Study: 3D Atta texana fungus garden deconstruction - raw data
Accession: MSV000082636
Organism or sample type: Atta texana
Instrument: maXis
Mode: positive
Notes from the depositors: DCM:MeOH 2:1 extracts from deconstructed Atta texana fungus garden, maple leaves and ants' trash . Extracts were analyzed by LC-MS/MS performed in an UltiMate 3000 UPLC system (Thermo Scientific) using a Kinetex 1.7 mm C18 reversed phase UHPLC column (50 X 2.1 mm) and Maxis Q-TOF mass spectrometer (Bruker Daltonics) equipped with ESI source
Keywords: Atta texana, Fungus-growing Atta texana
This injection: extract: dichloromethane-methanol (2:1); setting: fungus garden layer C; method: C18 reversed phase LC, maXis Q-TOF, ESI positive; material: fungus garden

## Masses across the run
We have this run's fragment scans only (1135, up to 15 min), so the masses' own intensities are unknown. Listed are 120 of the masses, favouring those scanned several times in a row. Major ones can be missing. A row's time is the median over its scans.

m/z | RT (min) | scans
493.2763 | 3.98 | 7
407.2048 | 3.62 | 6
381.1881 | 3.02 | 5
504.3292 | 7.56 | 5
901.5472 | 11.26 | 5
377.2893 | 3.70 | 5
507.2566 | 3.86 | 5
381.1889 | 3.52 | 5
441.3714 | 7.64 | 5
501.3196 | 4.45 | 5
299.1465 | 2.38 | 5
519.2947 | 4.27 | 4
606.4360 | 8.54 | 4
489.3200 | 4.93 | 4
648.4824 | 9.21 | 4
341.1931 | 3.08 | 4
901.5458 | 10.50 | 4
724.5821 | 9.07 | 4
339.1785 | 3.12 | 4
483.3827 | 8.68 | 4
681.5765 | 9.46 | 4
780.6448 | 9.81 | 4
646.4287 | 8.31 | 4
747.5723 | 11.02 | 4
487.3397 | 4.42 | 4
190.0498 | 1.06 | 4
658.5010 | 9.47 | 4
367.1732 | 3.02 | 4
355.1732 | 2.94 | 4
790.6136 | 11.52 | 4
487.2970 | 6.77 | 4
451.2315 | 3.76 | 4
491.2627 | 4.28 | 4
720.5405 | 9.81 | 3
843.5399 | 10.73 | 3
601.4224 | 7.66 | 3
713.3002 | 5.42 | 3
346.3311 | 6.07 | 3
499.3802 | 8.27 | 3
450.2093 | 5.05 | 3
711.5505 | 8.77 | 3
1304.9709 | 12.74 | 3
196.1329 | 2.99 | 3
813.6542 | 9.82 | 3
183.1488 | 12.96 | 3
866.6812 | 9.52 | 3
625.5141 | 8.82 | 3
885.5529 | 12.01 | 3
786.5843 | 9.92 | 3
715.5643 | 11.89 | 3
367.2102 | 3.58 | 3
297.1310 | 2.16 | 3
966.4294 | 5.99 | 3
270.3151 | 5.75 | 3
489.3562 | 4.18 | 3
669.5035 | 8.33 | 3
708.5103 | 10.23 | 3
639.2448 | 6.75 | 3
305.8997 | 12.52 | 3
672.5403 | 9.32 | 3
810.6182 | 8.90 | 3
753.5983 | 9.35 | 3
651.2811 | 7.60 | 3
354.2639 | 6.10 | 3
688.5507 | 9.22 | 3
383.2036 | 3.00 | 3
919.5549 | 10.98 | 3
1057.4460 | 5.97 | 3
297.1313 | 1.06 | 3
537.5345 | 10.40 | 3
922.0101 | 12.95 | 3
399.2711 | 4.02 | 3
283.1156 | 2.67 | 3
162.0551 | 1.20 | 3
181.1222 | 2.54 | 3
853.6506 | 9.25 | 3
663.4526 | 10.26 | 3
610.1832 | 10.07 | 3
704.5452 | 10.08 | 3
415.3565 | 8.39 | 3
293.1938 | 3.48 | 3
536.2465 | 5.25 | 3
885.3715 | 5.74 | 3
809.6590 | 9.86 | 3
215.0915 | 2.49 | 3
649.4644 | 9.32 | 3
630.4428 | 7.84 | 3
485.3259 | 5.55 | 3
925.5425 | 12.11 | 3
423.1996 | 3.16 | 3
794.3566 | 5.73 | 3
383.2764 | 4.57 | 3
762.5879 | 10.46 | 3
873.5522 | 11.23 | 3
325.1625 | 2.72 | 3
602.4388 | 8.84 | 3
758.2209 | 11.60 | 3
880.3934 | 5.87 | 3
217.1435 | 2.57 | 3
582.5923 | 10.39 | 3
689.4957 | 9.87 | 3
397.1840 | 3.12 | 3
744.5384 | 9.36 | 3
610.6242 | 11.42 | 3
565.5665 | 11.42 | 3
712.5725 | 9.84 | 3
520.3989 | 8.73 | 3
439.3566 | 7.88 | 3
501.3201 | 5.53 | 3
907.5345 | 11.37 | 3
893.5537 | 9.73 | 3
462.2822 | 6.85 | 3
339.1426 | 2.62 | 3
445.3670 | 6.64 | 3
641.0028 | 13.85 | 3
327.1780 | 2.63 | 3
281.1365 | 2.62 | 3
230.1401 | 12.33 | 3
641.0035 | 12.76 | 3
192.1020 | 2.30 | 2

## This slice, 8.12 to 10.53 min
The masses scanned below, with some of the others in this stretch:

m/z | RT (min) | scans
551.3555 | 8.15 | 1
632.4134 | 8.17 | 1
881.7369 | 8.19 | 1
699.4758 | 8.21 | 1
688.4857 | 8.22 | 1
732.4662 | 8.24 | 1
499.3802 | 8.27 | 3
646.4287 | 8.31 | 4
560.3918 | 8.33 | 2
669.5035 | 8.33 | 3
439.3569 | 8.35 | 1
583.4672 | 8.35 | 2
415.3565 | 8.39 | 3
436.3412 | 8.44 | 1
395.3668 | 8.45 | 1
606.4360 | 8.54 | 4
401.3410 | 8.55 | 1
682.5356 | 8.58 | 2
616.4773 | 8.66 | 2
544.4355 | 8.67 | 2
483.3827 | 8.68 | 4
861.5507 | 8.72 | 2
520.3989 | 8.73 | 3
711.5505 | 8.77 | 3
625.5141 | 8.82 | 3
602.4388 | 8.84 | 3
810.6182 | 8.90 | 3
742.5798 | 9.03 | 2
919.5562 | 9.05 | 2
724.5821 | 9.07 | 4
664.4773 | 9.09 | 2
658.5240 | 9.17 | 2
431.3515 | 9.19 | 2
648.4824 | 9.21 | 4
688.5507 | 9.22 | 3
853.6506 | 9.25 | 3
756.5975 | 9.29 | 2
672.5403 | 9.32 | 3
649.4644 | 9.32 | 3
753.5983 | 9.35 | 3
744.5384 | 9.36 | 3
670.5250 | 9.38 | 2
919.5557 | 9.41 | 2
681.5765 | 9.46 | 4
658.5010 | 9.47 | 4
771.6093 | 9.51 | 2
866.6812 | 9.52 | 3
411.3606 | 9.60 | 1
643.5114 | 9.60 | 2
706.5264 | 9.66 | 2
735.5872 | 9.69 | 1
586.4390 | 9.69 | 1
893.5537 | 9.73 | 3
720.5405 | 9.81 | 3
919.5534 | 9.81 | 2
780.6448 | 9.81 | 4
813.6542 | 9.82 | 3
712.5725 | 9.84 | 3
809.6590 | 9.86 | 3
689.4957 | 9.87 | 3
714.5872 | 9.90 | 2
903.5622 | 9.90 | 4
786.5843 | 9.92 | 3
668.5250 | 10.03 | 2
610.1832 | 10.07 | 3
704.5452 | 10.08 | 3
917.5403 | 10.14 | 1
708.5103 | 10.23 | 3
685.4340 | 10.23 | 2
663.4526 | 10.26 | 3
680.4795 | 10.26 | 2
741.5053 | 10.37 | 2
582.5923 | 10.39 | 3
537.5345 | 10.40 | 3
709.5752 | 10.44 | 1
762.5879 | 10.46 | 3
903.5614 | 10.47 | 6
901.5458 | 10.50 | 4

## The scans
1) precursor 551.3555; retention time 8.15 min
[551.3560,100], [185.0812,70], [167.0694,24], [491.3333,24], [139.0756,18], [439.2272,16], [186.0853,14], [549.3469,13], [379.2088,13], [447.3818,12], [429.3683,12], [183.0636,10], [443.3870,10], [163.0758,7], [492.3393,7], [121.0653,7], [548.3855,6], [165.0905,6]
Ion C29H52NaO8+, likely [M+Na]+ of C29H52O8; structure open.
Peak assignments:
- 121.0653 C8H9O+
- 139.0756 C8H11O2+
- 163.0758 C10H11O2+
- 165.0905 C10H13O2+
- 167.0694 C9H11O3+
- 183.0636 C7H12NaO4+
- 185.0812 C9H13O4+
- 379.2088 C19H32NaO6+
- 429.3683 C27H50NaO2+
- 491.3333 C27H48NaO6+
- 551.3560 C29H52NaO8+ precursor

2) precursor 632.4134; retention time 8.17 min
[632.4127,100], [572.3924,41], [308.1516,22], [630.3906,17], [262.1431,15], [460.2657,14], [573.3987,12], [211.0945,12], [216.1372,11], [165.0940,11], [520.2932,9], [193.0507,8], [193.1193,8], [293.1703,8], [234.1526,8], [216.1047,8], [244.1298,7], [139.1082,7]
Tentative composition C36H58NO8+. A better scan would help confirm this.

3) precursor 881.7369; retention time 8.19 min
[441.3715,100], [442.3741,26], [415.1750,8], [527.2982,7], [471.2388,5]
Tentative composition C60H97O4+. Likely class: Prenol lipids.
Peak assignments:
- 441.3715 C30H49O2+

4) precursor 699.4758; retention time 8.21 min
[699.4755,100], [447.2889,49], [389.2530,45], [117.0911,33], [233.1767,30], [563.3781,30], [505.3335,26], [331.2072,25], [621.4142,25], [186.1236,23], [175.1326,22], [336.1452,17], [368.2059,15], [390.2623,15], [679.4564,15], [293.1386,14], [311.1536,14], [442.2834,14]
By mass alone: 117.0911 C6H13O2+. No formula scored well. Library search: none.

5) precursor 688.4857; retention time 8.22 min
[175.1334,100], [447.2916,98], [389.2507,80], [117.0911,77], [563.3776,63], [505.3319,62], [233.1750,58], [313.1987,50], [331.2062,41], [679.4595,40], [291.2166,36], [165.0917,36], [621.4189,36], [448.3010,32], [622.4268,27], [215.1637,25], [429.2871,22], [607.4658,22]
By mass alone: 165.0917 C10H13O2+, 117.0911 C6H13O2+. No formula scored well. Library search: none.

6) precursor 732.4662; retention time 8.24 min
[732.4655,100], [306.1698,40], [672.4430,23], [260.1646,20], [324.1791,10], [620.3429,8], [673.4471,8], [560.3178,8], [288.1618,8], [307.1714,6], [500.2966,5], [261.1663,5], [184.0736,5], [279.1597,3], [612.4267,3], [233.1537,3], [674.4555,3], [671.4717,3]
Losses from the precursor: C2H4O2 to 672.4430. No formula scored well. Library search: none.

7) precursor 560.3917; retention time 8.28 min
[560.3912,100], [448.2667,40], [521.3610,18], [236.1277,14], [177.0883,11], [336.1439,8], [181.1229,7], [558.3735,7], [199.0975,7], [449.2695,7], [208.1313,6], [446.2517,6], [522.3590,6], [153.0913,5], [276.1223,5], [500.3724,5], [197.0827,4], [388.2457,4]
Ion C31H55NNaO6+, likely [M+Na]+ of C31H55NO6; structure open. A better scan would help confirm this.
Peak assignments:
- 153.0913 C9H13O2+
- 177.0883 C9H14NaO2+
- 181.1229 C11H17O2+
- 197.0827 C13H11NO+•
- 199.0975 C11H14NNaO+•
- 208.1313 C10H19NNaO2+
- 236.1277 C13H18NO3+
- 276.1223 C15H18NO4+
- 388.2457 C21H35NNaO4+
- 446.2517 C23H37NNaO6+
- 448.2667 C23H39NNaO6+
- 560.3912 C31H55NNaO6+ precursor

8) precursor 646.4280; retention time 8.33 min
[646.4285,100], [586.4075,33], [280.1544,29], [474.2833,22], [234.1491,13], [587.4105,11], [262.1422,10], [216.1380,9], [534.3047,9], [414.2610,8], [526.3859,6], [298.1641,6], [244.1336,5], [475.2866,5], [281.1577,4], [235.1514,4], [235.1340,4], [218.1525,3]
Ion C35H61NNaO8+, likely [M+Na]+ of C35H61NO8; structure open.
Peak assignments:
- 216.1380 C14H18NO+
- 218.1525 C12H21NNaO+
- 234.1491 C14H20NO2+
- 244.1336 C15H18NO2+
- 280.1544 C15H22NO4+
- 298.1641 C15H24NO5+
- 414.2610 C23H37NNaO4+
- 474.2833 C25H41NNaO6+
- 534.3047 C27H45NNaO8+
- 586.4075 C33H57NNaO6+
- 646.4285 C35H61NNaO8+ precursor

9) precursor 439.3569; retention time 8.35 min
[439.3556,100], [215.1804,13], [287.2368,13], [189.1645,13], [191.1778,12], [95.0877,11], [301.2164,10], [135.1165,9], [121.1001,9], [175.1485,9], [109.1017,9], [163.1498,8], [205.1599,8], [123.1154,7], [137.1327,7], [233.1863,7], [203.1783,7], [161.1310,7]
Ion formula C30H47O2+; adduct and structure open.

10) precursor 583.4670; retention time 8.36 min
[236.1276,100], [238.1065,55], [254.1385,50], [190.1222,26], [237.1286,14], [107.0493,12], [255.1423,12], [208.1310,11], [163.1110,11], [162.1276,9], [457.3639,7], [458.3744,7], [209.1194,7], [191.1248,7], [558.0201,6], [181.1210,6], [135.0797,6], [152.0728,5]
By mass alone: 162.1276 C11H16N+, 107.0493 C7H7O+. No formula scored well. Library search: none.

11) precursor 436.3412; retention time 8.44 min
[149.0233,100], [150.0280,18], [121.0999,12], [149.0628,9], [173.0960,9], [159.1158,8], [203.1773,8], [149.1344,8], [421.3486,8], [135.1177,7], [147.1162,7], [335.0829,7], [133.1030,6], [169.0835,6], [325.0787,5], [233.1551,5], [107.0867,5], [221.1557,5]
Tentative composition C26H46NO4+.
Peak assignments:
- 147.1162 C11H15+
- 149.0233 C8H5O3+
- 159.1158 C12H15+
- 173.0960 C12H13O+

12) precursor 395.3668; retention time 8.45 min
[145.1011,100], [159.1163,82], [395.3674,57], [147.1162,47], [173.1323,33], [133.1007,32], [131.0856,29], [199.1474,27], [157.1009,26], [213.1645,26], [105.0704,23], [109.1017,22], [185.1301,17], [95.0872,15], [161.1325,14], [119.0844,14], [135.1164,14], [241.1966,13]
Tentative composition C29H47+. Likely class: Steroids and steroid derivatives.
Candidates, with the chance of each:
- Ikshusterol, CCC(CCC(C)C1CCC2C3C(O)C=C4CC(O)CCC4(C)C3CCC12C)C(C)C as [M+H-2H2O]+, p=19%
- Stigmast-4-ene-3,6-diol, CCC(CCC(C)C1CCC2C3CC(O)C4=CC(O)CCC4(C)C3CCC12C)C(C)C as [M+H-2H2O]+, p=4%
- CCC(CCC(C)C1CCC2C3C=CC4=CC=CCC4(C)C3CCC12C)C(C)C as [M+H]+, p=4%
- none of these, p=73%
Peak assignments:
- 105.0704 C8H9+
- 109.1017 C8H13+
- 131.0856 C10H11+
- 133.1007 C10H13+
- 135.1164 C10H15+
- 145.1011 C11H13+
- 147.1162 C11H15+
- 157.1009 C12H13+
- 159.1163 C12H15+
- 161.1325 C12H17+
- 173.1323 C13H17+
- 199.1474 C15H19+
- 213.1645 C16H21+
- 395.3674 C29H47+ precursor

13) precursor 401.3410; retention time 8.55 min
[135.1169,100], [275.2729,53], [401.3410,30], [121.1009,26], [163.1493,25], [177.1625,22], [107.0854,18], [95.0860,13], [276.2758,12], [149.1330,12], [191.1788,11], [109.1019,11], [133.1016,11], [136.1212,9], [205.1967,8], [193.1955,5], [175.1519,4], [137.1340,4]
Ion formula C27H45O2+; adduct and structure open.
Peak assignments:
- 95.0860 C7H11+
- 107.0854 C8H11+
- 109.1019 C8H13+
- 121.1009 C9H13+
- 133.1016 C10H13+
- 135.1169 C10H15+
- 149.1330 C11H17+
- 191.1788 C14H23+
- 193.1955 C14H25+
- 275.2729 C20H35+
- 401.3410 C27H45O2+ precursor

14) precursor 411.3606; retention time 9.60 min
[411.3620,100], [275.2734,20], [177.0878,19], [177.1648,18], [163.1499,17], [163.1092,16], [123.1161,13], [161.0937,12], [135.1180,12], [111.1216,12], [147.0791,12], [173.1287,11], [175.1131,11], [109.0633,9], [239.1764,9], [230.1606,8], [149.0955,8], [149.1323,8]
Tentative composition C29H47O+.

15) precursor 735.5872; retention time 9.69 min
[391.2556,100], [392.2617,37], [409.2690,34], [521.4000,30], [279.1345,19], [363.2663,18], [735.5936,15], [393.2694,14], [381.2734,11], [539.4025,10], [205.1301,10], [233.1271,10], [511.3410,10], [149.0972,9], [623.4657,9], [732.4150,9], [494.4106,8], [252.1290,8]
Tentative composition C43H79N2O7+.
Peak assignments:
- 233.1271 C13H17N2O2+
- 279.1345 C14H19N2O4+
- 363.2663 C26H35O+
- 381.2734 C21H37N2O4+
- 409.2690 C22H37N2O5+
- 539.4025 C30H55N2O6+
- 623.4657 C35H63N2O7+
- 735.5936 C43H79N2O7+ precursor

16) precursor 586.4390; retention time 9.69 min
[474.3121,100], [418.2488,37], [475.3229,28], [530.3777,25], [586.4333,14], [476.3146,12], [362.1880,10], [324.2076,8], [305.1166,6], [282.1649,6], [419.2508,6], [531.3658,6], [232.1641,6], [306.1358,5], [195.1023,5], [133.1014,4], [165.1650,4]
Ion C36H61NO3P+, likely [M+H]+ of C36H60NO3P; structure open. Likely class: Benzene and substituted derivatives.
Candidates for C36H60NO3P [M+H]+, with the chance of each:
- CCCCN(CCCC)P(=O)(Oc1ccc(C(C)(C)C)cc1C(C)(C)C)Oc1ccc(C(C)(C)C)cc1C(C)(C)C (in silico), p=11%
- CC(C)(C)c1cc(C(C)(C)C)c(OP(N)(=O)Oc2c(C(C)(C)C)cc(C(C)(C)C)cc2C(C)(C)C)c(C(C)(C)C)c1 (in silico), p=3%
- none of these, p=86%
Peak assignments:
- 133.1014 C10H13+
- 362.1880 C20H29NO3P+
- 418.2488 C24H37NO3P+
- 474.3121 C28H45NO3P+
- 475.3229 C28H46NO3P+•
- 530.3777 C32H53NO3P+
- 586.4333 C36H61NO3P+ precursor

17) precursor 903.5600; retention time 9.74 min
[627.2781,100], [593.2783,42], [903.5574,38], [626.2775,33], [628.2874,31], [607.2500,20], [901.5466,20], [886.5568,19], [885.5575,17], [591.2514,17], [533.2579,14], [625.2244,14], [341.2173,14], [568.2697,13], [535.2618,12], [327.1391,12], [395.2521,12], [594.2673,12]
Tentative composition C55H75N4O7+.
Peak assignments:
- 327.1391 C23H19O2+
- 341.2173 C16H29N4O4+
- 395.2521 C21H35N2O5+
- 533.2579 C35H35NO4+•
- 568.2697 C35H38NO6+
- 591.2514 C36H35N2O6+
- 593.2783 C35H37N4O5+
- 627.2781 C35H39N4O7+
- 628.2874 C35H40N4O7+•
- 886.5568 C55H74N4O6+•
- 903.5574 C55H75N4O7+ precursor

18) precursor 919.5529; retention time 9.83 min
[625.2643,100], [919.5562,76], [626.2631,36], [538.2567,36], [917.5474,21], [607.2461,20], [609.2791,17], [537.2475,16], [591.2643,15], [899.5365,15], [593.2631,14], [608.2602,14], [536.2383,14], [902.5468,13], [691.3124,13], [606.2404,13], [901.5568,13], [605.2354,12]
Tentative composition C55H75N4O8+. A better scan would help confirm this.
Peak assignments:
- 536.2383 C29H34N3O7+
- 607.2461 C36H35N2O7+
- 608.2602 C35H36N4O6+•
- 625.2643 C35H37N4O7+
- 626.2631 C36H38N2O8+•
- 691.3124 C40H43N4O7+
- 919.5562 C55H75N4O8+ precursor

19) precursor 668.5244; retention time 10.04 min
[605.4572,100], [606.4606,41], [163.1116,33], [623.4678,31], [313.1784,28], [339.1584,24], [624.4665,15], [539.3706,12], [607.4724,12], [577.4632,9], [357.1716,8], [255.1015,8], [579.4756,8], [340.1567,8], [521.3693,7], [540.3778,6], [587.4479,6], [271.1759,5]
Losses from the precursor: C2H7N to 623.4678. Candidate ion formulas, none certain: C42H70NO5+ 0.67. Under C42H70NO5+: peaks explained: 623.4678 C40H63O5+, 607.4724 C40H63O4+, 605.4572 C40H61O4+, 587.4479 C40H59O3+, 579.4756 C39H63O3+, 539.3706 C34H51O5+, 339.1584 C21H23O4+, 313.1784 C20H25O3+, 255.1015 C16H15O3+, 163.1116 C11H15O+. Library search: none.

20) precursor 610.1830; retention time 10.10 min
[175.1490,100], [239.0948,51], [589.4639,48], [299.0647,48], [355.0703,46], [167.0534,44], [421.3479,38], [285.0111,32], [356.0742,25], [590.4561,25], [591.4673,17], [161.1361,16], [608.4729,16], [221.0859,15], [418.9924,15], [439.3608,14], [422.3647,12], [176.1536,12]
Reads as siloxane background ion. A better scan would help confirm this.

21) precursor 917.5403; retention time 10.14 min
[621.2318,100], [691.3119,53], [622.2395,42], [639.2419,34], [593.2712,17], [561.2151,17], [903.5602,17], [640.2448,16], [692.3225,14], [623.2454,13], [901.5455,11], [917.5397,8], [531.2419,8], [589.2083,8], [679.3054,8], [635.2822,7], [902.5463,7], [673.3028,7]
Ion C55H73N4O8+, likely [M+H]+ of C55H72N4O8; structure open. Likely class: Tetrapyrroles and derivatives.
Peak assignments:
- 531.2419 C26H35N4O8+
- 561.2151 C33H29N4O5+
- 589.2083 C34H29N4O6+
- 593.2712 C32H39N3O8+•
- 621.2318 C35H33N4O7+
- 622.2395 C35H34N4O7+•
- 639.2419 C35H35N4O8+
- 673.3028 C40H41N4O6+
- 691.3119 C40H43N4O7+
- 692.3225 C42H46NO8+
- 917.5397 C55H73N4O8+ precursor

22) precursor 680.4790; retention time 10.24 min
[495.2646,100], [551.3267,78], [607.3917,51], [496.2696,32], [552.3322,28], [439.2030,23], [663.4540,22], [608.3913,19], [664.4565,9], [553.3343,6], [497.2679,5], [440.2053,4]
[M+NH4]+ of C42H63O4P, probably Tris(2,4-di-tert-butylphenyl)phosphate, CC(C)(C)c1ccc(OP(=O)(Oc2ccc(C(C)(C)C)cc2C(C)(C)C)Oc2ccc(C(C)(C)C)cc2C(C)(C)C)c(C(C)(C)C)c1.
Candidates for C42H63O4P [M+NH4]+, with the chance of each:
- Tris(2,4-di-tert-butylphenyl)phosphate, CC(C)(C)c1ccc(OP(=O)(Oc2ccc(C(C)(C)C)cc2C(C)(C)C)Oc2ccc(C(C)(C)C)cc2C(C)(C)C)c(C(C)(C)C)c1, p=80%
- none of these, p=20%
Peak assignments:
- 439.2030 C26H32O4P+
- 495.2646 C30H40O4P+
- 551.3267 C34H48O4P+
- 607.3917 C38H56O4P+
- 663.4540 C42H64O4P+

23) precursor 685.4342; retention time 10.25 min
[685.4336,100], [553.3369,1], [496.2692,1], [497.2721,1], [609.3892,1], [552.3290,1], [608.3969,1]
Comes out with scan 22, and the two masses fit one molecule, C42H63O4P, as [M+NH4]+ there and [M+Na]+ here. So this ion is probably C42H63NaO4P+.

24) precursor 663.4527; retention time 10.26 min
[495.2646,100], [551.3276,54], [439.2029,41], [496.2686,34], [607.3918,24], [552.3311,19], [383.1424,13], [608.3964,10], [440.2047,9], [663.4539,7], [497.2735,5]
Elutes with scan 22, and together they fit one molecule, C42H63O4P, as [M+NH4]+ there and [M+H]+ here. [M+H]+, C42H63O4P, CC(C)(C)c1ccc(OP(=O)(Oc2ccc(C(C)(C)C)cc2C(C)(C)C)Oc2ccc(C(C)(C)C)cc2C(C)(C)C)c(C(C)(C)C)c1, Tris(2,4-di-tert-butylphenyl)phosphate [level 2].
Peak assignments:
- 439.2029 C26H32O4P+
- 495.2646 C30H40O4P+
- 551.3276 C34H48O4P+
- 607.3918 C38H56O4P+
- 663.4539 C42H64O4P+ precursor

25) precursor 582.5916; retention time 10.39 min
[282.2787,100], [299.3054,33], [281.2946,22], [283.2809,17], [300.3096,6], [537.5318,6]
[M+NH4]+ of C36H72N2O2; probably N-[2-(hexadecanoylamino)ethyl]octadecanamide, CCCCCCCCCCCCCCCCCC(=O)NCCNC(=O)CCCCCCCCCCCCCCC or a near isomer.
Peak assignments:
- 281.2946 C18H37N2+
- 282.2787 C18H36NO+
- 299.3054 C18H39N2O+

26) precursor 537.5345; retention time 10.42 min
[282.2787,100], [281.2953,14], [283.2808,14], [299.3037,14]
Tentatively N-[2-(hexadecanoylamino)ethyl]hexadecanamide, CCCCCCCCCCCCCCCC(=O)NCCNC(=O)CCCCCCCCCCCCCCC or a related isomer (C34H68N2O2, [M+H]+). Likely class: Fatty Acyls.
Peak assignments:
- 281.2953 C18H37N2+
- 282.2787 C18H36NO+

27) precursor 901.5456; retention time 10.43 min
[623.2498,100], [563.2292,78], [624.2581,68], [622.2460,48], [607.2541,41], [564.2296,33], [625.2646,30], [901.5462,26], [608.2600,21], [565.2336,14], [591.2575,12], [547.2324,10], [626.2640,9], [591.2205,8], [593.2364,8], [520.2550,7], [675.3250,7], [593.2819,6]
Tentative composition C55H73N4O7+. A better scan would help confirm this.
Peak assignments:
- 547.2324 C33H31N4O4+
- 563.2292 C33H31N4O5+
- 591.2205 C34H31N4O6+
- 591.2575 C35H35N4O5+
- 593.2364 C34H33N4O6+
- 607.2541 C35H35N4O6+
- 608.2600 C35H36N4O6+•
- 623.2498 C35H35N4O7+
- 624.2581 C35H36N4O7+•
- 625.2646 C35H37N4O7+
- 901.5462 C55H73N4O7+ precursor

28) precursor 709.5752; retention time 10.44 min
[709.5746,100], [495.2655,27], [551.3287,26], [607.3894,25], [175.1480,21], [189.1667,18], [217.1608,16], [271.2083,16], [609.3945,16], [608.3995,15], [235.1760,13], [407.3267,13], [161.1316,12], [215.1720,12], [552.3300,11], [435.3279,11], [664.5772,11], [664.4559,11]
Tentative composition C46H77O5+.

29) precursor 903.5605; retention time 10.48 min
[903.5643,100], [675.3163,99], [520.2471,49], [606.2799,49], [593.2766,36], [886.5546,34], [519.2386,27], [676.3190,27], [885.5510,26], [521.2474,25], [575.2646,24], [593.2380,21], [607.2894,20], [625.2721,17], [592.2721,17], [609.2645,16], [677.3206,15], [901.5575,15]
Ion C55H75N4O7+, likely [M+H]+ of C55H74N4O7; structure open.
Peak assignments:
- 520.2471 C34H34NO4+
- 575.2646 C35H35N4O4+
- 593.2380 C34H33N4O6+
- 593.2766 C35H37N4O5+
- 607.2894 C36H39N4O5+
- 675.3163 C40H43N4O6+
- 885.5510 C55H73N4O6+

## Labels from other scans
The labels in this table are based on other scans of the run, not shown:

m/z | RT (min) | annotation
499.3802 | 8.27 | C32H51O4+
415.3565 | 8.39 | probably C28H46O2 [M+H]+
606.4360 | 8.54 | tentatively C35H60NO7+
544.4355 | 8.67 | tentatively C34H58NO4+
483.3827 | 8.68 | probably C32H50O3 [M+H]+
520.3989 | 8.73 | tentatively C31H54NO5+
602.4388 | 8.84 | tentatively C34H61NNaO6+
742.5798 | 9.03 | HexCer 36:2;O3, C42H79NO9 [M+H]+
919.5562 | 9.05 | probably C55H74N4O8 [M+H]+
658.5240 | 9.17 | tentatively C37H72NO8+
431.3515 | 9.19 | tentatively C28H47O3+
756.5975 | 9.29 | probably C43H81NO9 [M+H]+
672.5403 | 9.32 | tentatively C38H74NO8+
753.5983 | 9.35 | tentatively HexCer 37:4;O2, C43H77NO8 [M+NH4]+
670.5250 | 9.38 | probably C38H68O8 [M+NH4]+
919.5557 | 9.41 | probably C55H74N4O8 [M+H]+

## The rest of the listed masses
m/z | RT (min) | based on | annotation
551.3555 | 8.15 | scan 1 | probably C29H52O8 [M+Na]+
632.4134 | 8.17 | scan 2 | tentatively C36H58NO8+
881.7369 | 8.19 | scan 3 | tentatively C60H97O4+
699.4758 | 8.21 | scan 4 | not assigned
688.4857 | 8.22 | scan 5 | not assigned
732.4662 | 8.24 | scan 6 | not assigned
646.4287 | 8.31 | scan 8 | probably C35H61NO8 [M+Na]+
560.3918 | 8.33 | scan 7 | probably C31H55NO6 [M+Na]+
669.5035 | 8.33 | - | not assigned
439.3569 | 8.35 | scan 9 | probably C30H47O2+
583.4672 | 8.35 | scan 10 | not assigned
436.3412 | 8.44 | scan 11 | tentatively C26H46NO4+
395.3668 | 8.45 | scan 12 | tentatively C29H47+
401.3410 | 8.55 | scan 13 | C27H45O2+
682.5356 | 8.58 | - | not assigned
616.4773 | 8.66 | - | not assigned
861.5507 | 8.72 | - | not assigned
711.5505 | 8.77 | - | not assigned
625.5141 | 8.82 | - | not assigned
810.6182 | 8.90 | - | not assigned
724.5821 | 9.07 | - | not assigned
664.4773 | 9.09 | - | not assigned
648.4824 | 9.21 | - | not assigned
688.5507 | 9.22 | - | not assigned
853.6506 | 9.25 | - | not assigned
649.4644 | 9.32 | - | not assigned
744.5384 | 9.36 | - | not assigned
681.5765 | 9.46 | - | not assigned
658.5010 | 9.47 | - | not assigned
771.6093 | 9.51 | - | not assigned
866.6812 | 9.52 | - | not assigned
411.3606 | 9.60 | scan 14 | tentatively C29H47O+
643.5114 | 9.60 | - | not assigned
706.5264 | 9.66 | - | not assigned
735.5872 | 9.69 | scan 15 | tentatively C43H79N2O7+
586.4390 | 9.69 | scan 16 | probably C36H60NO3P [M+H]+
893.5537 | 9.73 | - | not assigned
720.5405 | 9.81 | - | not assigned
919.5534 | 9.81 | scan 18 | tentatively C55H75N4O8+
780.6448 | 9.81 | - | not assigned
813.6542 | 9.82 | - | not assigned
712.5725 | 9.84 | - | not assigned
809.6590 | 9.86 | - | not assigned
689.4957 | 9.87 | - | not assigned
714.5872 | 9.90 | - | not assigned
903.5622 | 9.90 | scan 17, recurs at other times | tentatively C55H75N4O7+ (perhaps background, or a peak's tail)
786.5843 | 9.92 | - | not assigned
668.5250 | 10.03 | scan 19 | not assigned
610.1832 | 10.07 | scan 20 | probably a siloxane background ion
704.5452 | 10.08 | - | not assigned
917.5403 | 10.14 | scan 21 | probably C55H72N4O8 [M+H]+
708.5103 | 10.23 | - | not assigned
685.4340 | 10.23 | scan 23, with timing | probably [M+Na]+ of the molecule that gives 663.4526 (putatively Tris(2,4-di-tert-butylphenyl)phosphate), usually a lab contaminant
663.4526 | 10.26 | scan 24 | putatively Tris(2,4-di-tert-butylphenyl)phosphate, C42H63O4P [M+H]+, usually a lab contaminant
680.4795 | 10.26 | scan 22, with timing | probably [M+NH4]+ of the molecule that gives 663.4526 (putatively Tris(2,4-di-tert-butylphenyl)phosphate), usually a lab contaminant
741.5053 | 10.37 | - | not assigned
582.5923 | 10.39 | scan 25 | likely N-[2-(hexadecanoylamino)ethyl]octadecanamide or an isomer, C36H72N2O2 [M+NH4]+, usually a lab contaminant
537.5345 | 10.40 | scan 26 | tentatively N-[2-(hexadecanoylamino)ethyl]hexadecanamide or an isomer, C34H68N2O2 [M+H]+, usually a lab contaminant
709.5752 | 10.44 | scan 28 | tentatively C46H77O5+
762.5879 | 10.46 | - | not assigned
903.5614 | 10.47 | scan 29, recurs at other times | probably C55H74N4O7 [M+H]+ (perhaps background, or a peak's tail)
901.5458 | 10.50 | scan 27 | tentatively C55H73N4O7+

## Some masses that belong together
- At 10.26 min, 3 masses probably come from one molecule, putatively Tris(2,4-di-tert-butylphenyl)phosphate (C42H63O4P), usually a lab contaminant: 663.4526 [M+H]+, 685.4340 [M+Na]+ and 680.4795 [M+NH4]+.